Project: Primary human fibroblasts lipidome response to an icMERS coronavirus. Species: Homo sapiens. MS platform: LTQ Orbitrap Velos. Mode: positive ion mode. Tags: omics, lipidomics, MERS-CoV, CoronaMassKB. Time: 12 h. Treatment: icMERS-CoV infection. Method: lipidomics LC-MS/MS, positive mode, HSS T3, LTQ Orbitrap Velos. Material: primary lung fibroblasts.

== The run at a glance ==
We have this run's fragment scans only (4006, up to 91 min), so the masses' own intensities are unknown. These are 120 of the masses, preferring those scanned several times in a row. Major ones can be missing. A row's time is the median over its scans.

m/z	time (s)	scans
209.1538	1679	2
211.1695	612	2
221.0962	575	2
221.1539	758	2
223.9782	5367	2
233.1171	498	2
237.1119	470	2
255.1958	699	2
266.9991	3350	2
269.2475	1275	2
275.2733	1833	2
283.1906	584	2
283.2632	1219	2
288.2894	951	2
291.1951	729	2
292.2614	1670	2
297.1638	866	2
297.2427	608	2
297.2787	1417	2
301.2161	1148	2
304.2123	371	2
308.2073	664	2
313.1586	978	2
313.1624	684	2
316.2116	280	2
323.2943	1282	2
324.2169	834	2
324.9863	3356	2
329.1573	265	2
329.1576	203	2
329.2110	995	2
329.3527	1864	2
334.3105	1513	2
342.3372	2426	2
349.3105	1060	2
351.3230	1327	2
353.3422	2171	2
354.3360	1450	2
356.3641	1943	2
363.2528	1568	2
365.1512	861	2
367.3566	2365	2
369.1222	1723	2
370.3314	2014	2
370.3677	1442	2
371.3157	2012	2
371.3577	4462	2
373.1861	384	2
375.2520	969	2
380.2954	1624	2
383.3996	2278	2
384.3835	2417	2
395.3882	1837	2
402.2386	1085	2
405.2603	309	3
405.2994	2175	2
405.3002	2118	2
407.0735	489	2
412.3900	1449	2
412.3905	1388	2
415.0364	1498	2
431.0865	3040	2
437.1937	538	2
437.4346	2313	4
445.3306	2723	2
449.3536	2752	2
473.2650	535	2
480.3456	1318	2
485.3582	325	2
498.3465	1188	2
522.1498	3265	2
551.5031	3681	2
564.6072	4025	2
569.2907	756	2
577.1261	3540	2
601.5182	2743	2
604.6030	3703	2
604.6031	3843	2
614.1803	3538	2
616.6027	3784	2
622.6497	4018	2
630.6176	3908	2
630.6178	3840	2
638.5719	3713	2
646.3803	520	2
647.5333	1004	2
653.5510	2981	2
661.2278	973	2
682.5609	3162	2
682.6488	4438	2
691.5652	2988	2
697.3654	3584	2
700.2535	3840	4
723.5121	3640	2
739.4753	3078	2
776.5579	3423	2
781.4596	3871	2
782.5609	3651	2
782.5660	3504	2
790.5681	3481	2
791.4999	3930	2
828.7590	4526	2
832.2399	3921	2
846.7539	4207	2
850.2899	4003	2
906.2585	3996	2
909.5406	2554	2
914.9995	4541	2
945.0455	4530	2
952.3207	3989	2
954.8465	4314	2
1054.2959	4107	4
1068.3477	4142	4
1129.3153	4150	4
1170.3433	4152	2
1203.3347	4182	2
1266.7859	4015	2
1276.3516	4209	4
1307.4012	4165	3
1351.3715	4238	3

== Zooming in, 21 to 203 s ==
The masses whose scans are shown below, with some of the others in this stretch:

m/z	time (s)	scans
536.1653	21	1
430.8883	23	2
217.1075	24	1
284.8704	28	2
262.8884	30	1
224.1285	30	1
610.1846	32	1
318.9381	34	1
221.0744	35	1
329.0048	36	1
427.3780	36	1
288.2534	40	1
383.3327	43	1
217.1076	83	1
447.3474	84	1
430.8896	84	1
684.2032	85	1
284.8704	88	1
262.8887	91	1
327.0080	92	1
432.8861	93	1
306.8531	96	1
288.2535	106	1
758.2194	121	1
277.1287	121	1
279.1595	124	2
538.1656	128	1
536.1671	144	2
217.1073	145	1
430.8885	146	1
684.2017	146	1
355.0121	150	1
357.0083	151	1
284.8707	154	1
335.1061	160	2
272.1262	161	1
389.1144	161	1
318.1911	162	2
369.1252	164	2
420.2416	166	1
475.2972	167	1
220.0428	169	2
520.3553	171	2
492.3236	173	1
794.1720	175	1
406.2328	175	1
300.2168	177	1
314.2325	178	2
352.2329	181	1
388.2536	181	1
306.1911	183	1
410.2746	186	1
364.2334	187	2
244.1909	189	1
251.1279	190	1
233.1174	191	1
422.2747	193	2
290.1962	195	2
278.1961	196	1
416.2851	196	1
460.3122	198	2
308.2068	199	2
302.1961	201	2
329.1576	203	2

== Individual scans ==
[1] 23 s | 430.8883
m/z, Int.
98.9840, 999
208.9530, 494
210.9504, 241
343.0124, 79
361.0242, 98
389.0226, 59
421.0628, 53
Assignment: Reads as inorganic or metal-containing ion.

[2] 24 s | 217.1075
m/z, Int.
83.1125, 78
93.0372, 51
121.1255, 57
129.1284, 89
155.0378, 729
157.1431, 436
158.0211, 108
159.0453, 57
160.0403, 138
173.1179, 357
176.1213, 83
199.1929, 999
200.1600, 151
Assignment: Neutral losses: CO2 to 173.1179. Small ions: 173.1179 C9H17O3+.

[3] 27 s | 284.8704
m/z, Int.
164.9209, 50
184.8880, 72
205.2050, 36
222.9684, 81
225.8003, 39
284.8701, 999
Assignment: Reads as inorganic or metal-containing ion.

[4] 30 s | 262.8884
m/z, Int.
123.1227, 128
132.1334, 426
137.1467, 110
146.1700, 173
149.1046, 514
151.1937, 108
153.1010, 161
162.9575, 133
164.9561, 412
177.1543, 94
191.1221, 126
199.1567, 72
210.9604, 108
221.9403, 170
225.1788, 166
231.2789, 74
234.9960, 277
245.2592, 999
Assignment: Reads as inorganic or metal-containing ion. A better scan would help confirm this.

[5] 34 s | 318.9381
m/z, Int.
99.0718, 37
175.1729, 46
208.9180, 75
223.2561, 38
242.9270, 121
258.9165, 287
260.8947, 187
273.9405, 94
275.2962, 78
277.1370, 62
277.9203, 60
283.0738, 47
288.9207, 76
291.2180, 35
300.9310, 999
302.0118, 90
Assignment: Reads as inorganic or metal-containing ion.

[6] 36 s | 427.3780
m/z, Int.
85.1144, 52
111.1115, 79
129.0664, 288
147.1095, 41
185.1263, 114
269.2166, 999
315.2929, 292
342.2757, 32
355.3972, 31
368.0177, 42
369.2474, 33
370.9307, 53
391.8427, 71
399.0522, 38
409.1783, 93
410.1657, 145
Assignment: Best ion formula, uncertain: C26H51O4+. A better scan would help confirm this. Much of the strong signal is not assigned to this ion.

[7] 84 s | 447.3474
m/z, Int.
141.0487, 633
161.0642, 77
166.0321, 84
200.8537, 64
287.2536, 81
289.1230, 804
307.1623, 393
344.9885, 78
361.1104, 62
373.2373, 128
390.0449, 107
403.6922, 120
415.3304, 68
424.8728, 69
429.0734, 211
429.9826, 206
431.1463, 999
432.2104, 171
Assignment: Best ion formula, uncertain: C28H47O4+. A better scan would help confirm this. Much of the strong signal is not assigned to this ion.

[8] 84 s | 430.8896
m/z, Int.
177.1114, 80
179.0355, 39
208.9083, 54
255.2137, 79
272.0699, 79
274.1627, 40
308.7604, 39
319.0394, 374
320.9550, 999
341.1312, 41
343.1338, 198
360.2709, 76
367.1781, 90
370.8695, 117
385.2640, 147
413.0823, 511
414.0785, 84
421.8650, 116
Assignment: Reads as inorganic or metal-containing ion. A better scan would help confirm this.

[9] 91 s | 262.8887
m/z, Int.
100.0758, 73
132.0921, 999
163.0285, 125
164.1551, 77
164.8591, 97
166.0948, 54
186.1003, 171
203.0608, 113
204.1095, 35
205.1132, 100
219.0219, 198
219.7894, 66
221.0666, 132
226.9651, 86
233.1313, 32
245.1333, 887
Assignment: Reads as inorganic or metal-containing ion. A better scan would help confirm this.

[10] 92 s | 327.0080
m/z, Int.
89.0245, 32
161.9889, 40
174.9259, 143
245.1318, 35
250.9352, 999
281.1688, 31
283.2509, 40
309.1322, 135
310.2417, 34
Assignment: Best ion formula, uncertain: C9H19Cl3O4P+. A better scan would help confirm this. Much of the strong signal is not assigned to this ion.

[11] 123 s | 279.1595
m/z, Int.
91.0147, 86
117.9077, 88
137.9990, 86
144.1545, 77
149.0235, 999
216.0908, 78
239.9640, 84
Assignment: Ion C16H23O4+, likely [M+H]+ of C16H22O4; structure open. Class: Benzene and substituted derivatives.
Peak assignments:
- 149.0235: C8H5O3+ (C8H18O lost)
Candidates for C16H22O4 [M+H]+, with the chance of each:
- Diisobutyl phthalate, CC(C)COC(=O)c1ccccc1C(=O)OCC(C)C: 21%
- Octyl hydrogen phthalate, CCCCCCCCOC(=O)c1ccccc1C(=O)O: 5%
- Dibutyl phthalate, CCCCOC(=O)c1ccccc1C(=O)OCCCC: 5%
- something else: 69%

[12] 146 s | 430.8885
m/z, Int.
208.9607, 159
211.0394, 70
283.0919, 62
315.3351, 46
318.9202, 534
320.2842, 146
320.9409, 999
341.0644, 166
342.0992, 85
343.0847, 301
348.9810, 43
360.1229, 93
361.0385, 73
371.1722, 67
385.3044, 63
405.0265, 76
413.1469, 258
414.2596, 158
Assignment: Reads as inorganic or metal-containing ion. A better scan would help confirm this.

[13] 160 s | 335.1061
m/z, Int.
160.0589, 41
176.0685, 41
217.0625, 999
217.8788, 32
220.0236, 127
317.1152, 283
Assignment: Best ion formula, uncertain: C16H19N2O4S+. A better scan would help confirm this.

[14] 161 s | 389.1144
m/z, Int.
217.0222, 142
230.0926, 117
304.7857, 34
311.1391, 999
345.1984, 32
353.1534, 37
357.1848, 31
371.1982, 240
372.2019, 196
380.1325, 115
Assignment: Ion formula C17H22N2NaO5S+; adduct and structure open. This ion alone may not settle the call.

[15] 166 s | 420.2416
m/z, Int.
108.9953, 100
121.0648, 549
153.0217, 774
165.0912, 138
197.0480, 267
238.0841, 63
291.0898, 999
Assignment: Tentatively entsufon, CC(C)(C)CC(C)(C)c1ccc(OCCOCCOCCS(=O)(=O)O)cc1 or a related isomer (C20H34O6S, [M+NH4]+). Class: Benzene and substituted derivatives.
Peak assignments:
- 291.0898: C12H19O6S+ (C8H19N lost)
- 197.0480: C6H13O5S+
- 165.0912: C10H13O2+
- 153.0217: C4H9O4S+
- 121.0648: C8H9O+
- 108.9953: C2H5O3S+
Candidates for C20H34O6S [M+NH4]+, with the chance of each:
- entsufon, CC(C)(C)CC(C)(C)c1ccc(OCCOCCOCCS(=O)(=O)O)cc1: 49%
- something else: 51%

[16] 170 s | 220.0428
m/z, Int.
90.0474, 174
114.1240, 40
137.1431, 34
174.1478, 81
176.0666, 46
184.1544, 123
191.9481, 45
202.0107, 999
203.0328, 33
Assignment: Best ion formula, uncertain: C11H10NO2S+. A better scan would help confirm this. Much of the strong signal is not assigned to this ion.

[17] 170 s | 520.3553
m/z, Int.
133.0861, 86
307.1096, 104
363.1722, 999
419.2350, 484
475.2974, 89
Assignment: Ion C30H51NO4P+, likely [M+NH4]+ of C30H47O4P; structure open.
Peak assignments:
- 475.2974: C28H44O4P+ (C2H7N lost)
- 419.2350: C24H36O4P+ (C6H15N lost)
- 363.1722: C20H28O4P+ (C10H23N lost)
- 307.1096: C16H20O4P+
Candidates for C30H47O4P [M+NH4]+, with the chance of each:
- bis(2,4-ditert-butylphenyl) ethyl phosphate, CCOP(=O)(Oc1ccc(C(C)(C)C)cc1C(C)(C)C)Oc1ccc(C(C)(C)C)cc1C(C)(C)C: 37%
- something else: 63%

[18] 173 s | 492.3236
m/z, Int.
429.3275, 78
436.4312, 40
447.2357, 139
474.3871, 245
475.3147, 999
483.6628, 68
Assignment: Best ion formula, uncertain: C28H47NO4P+. This ion alone may not settle the call. Much of the strong signal is not assigned to this ion.

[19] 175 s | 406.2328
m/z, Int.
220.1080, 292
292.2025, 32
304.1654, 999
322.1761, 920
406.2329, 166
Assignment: Ranked ion formulas (unconfirmed): C21H32N3O5+ 0.60. The first would be C21H31N3O5 as [M+H]+. Assuming C21H32N3O5+: assigned ions: 322.1761 C16H24N3O4+, 304.1654 C16H22N3O3+, 220.1080 C11H14N3O2+.

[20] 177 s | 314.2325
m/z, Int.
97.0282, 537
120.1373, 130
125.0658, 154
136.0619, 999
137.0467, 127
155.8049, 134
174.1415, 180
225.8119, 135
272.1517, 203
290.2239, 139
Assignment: Best ion formula, uncertain: C17H32NO4+. A better scan would help confirm this.

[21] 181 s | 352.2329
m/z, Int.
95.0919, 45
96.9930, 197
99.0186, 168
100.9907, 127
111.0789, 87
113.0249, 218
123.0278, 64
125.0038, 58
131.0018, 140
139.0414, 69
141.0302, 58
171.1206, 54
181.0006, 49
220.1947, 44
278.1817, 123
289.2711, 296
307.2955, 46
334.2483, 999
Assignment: Ion formula C16H34NO7+; adduct and structure open. A better scan would help confirm this. Much of the strong signal is not assigned to this ion.

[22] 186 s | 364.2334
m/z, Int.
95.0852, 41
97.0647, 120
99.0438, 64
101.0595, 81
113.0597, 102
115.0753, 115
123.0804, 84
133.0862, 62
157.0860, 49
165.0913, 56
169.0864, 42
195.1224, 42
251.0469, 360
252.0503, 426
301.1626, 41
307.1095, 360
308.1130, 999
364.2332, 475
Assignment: Best ion formula, uncertain: C17H34NO7+. Much of the strong signal is not assigned to this ion.

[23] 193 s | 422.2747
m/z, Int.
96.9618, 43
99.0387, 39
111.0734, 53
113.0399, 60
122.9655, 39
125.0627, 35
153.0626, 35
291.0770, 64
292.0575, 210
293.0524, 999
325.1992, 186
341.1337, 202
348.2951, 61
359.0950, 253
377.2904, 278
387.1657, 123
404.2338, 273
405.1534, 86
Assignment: Ion formula C20H40NO8+; adduct and structure open. A better scan would help confirm this. Much of the strong signal is not assigned to this ion.

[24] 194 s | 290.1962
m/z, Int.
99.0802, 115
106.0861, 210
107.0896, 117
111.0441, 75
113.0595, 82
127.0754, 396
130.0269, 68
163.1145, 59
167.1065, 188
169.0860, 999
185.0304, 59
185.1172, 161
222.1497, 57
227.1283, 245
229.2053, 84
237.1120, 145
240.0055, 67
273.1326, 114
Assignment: Best ion formula, uncertain: C14H28NO5+.

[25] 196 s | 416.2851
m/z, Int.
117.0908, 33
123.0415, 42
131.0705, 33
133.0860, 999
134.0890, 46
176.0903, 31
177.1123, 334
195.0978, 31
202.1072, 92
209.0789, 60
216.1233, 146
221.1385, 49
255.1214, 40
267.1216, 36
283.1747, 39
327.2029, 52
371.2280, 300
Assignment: Neutral losses: C2H7N to 371.2280. Small ions: 133.0860 C6H13O3+.

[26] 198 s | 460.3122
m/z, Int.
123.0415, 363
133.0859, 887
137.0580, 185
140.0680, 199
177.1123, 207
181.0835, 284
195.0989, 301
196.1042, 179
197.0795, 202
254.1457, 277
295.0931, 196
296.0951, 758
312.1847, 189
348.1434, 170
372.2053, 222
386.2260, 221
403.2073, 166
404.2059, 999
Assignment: Best ion formula, uncertain: C20H46NO10+. A better scan would help confirm this.

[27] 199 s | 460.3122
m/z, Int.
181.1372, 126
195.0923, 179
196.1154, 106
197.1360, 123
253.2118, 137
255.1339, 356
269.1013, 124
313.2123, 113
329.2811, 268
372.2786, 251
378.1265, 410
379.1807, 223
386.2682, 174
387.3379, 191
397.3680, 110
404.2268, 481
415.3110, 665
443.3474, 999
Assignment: Best ion formula, uncertain: C20H46NO10+. A better scan would help confirm this. Much of the strong signal is not assigned to this ion.

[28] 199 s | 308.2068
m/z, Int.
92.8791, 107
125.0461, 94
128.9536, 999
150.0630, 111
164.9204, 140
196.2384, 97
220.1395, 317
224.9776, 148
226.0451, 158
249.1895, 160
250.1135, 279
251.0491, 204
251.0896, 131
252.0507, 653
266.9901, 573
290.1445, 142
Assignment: Best ion formula, uncertain: C14H30NO6+. This ion alone may not settle the call.

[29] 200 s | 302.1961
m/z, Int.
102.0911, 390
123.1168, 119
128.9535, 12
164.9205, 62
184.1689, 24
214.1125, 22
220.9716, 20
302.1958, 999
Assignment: Tentatively CC1(C)CC(OC(=O)CCC(=O)O)CC(C)(C)N1CCO (C15H27NO5, [M+H]+). A better scan would help confirm this.
Peak assignments:
- 302.1958: C15H28NO5+ (precursor)
- 184.1689: C11H22NO+ (C4H6O4 lost)
- 123.1168: C9H15+ (C6H13NO5 lost)
- 102.0911: C5H12NO+
Candidates for C15H27NO5 [M+H]+, with the chance of each:
- CC1(C)CC(OC(=O)CCC(=O)O)CC(C)(C)N1CCO: 60%
- CC1(C)CC(O)CC(C)(C)N1CCOC(=O)CCC(=O)O: 4%
- CCON1C(C)(C)CC(OC(=O)CCC(=O)O)CC1(C)C: 3%
- CC(O)N1C(C)(C)CC(OC(=O)CCC(=O)O)CC1(C)C: 3%
- something else: 30%

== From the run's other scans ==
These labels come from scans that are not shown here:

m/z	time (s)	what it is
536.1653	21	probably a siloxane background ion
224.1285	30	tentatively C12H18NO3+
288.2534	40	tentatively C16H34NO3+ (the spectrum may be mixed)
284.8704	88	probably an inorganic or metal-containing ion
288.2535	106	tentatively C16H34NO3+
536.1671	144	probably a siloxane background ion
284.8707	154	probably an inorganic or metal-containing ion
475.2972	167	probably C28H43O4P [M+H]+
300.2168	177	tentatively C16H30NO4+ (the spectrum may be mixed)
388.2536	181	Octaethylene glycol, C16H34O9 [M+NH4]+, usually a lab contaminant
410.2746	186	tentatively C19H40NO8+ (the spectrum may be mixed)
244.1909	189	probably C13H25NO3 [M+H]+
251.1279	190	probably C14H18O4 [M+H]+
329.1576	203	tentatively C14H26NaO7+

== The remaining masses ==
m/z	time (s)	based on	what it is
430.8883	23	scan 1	probably an inorganic or metal-containing ion
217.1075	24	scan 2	unknown
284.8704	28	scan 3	probably an inorganic or metal-containing ion
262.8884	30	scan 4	probably an inorganic or metal-containing ion
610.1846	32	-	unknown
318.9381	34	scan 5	probably an inorganic or metal-containing ion
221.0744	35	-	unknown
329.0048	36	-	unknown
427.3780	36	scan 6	tentatively C26H51O4+ (the spectrum may be mixed)
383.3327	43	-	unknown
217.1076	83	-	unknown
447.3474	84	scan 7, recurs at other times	tentatively C28H47O4+ (the spectrum may be mixed) (perhaps background, or a peak's tail)
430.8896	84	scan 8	probably an inorganic or metal-containing ion
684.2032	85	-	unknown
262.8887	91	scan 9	probably an inorganic or metal-containing ion
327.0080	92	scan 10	tentatively C9H19Cl3O4P+ (the spectrum may be mixed)
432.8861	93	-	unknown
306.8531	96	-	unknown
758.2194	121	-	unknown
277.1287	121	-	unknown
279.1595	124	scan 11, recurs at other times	probably C16H22O4 [M+H]+ (perhaps background, or a peak's tail)
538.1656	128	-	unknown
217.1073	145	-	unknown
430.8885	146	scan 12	probably an inorganic or metal-containing ion
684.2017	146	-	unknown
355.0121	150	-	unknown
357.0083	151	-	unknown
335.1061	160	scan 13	tentatively C16H19N2O4S+
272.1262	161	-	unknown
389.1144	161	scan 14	probably C17H22N2NaO5S+
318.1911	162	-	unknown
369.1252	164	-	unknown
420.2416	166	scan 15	tentatively entsufon or an isomer, C20H34O6S [M+NH4]+, usually a lab contaminant
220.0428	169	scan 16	tentatively C11H10NO2S+ (the spectrum may be mixed)
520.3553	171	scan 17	probably C30H47O4P [M+NH4]+
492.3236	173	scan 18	tentatively C28H47NO4P+ (the spectrum may be mixed)
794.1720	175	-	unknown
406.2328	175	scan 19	unknown
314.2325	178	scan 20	tentatively C17H32NO4+
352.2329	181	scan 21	probably C16H34NO7+ (the spectrum may be mixed)
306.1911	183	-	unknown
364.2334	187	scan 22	tentatively C17H34NO7+ (the spectrum may be mixed)
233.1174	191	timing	probably [M+H-H2O]+ of the molecule that gives 251.1279 (C14H18O4)
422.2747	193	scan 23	probably C20H40NO8+ (the spectrum may be mixed)
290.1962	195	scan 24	tentatively C14H28NO5+
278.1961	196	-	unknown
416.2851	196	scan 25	unknown
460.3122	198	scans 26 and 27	tentatively C20H46NO10+
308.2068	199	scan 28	tentatively C14H30NO6+
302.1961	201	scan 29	tentatively CC1(C)CC(OC(=O)CCC(=O)O)CC(C)(C)N1CCO, C15H27NO5 [M+H]+, usually a lab contaminant

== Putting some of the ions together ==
- At 190 s, 2 masses probably come from one molecule, C14H18O4: 251.1279 [M+H]+ and 233.1174 [M+H-H2O]+.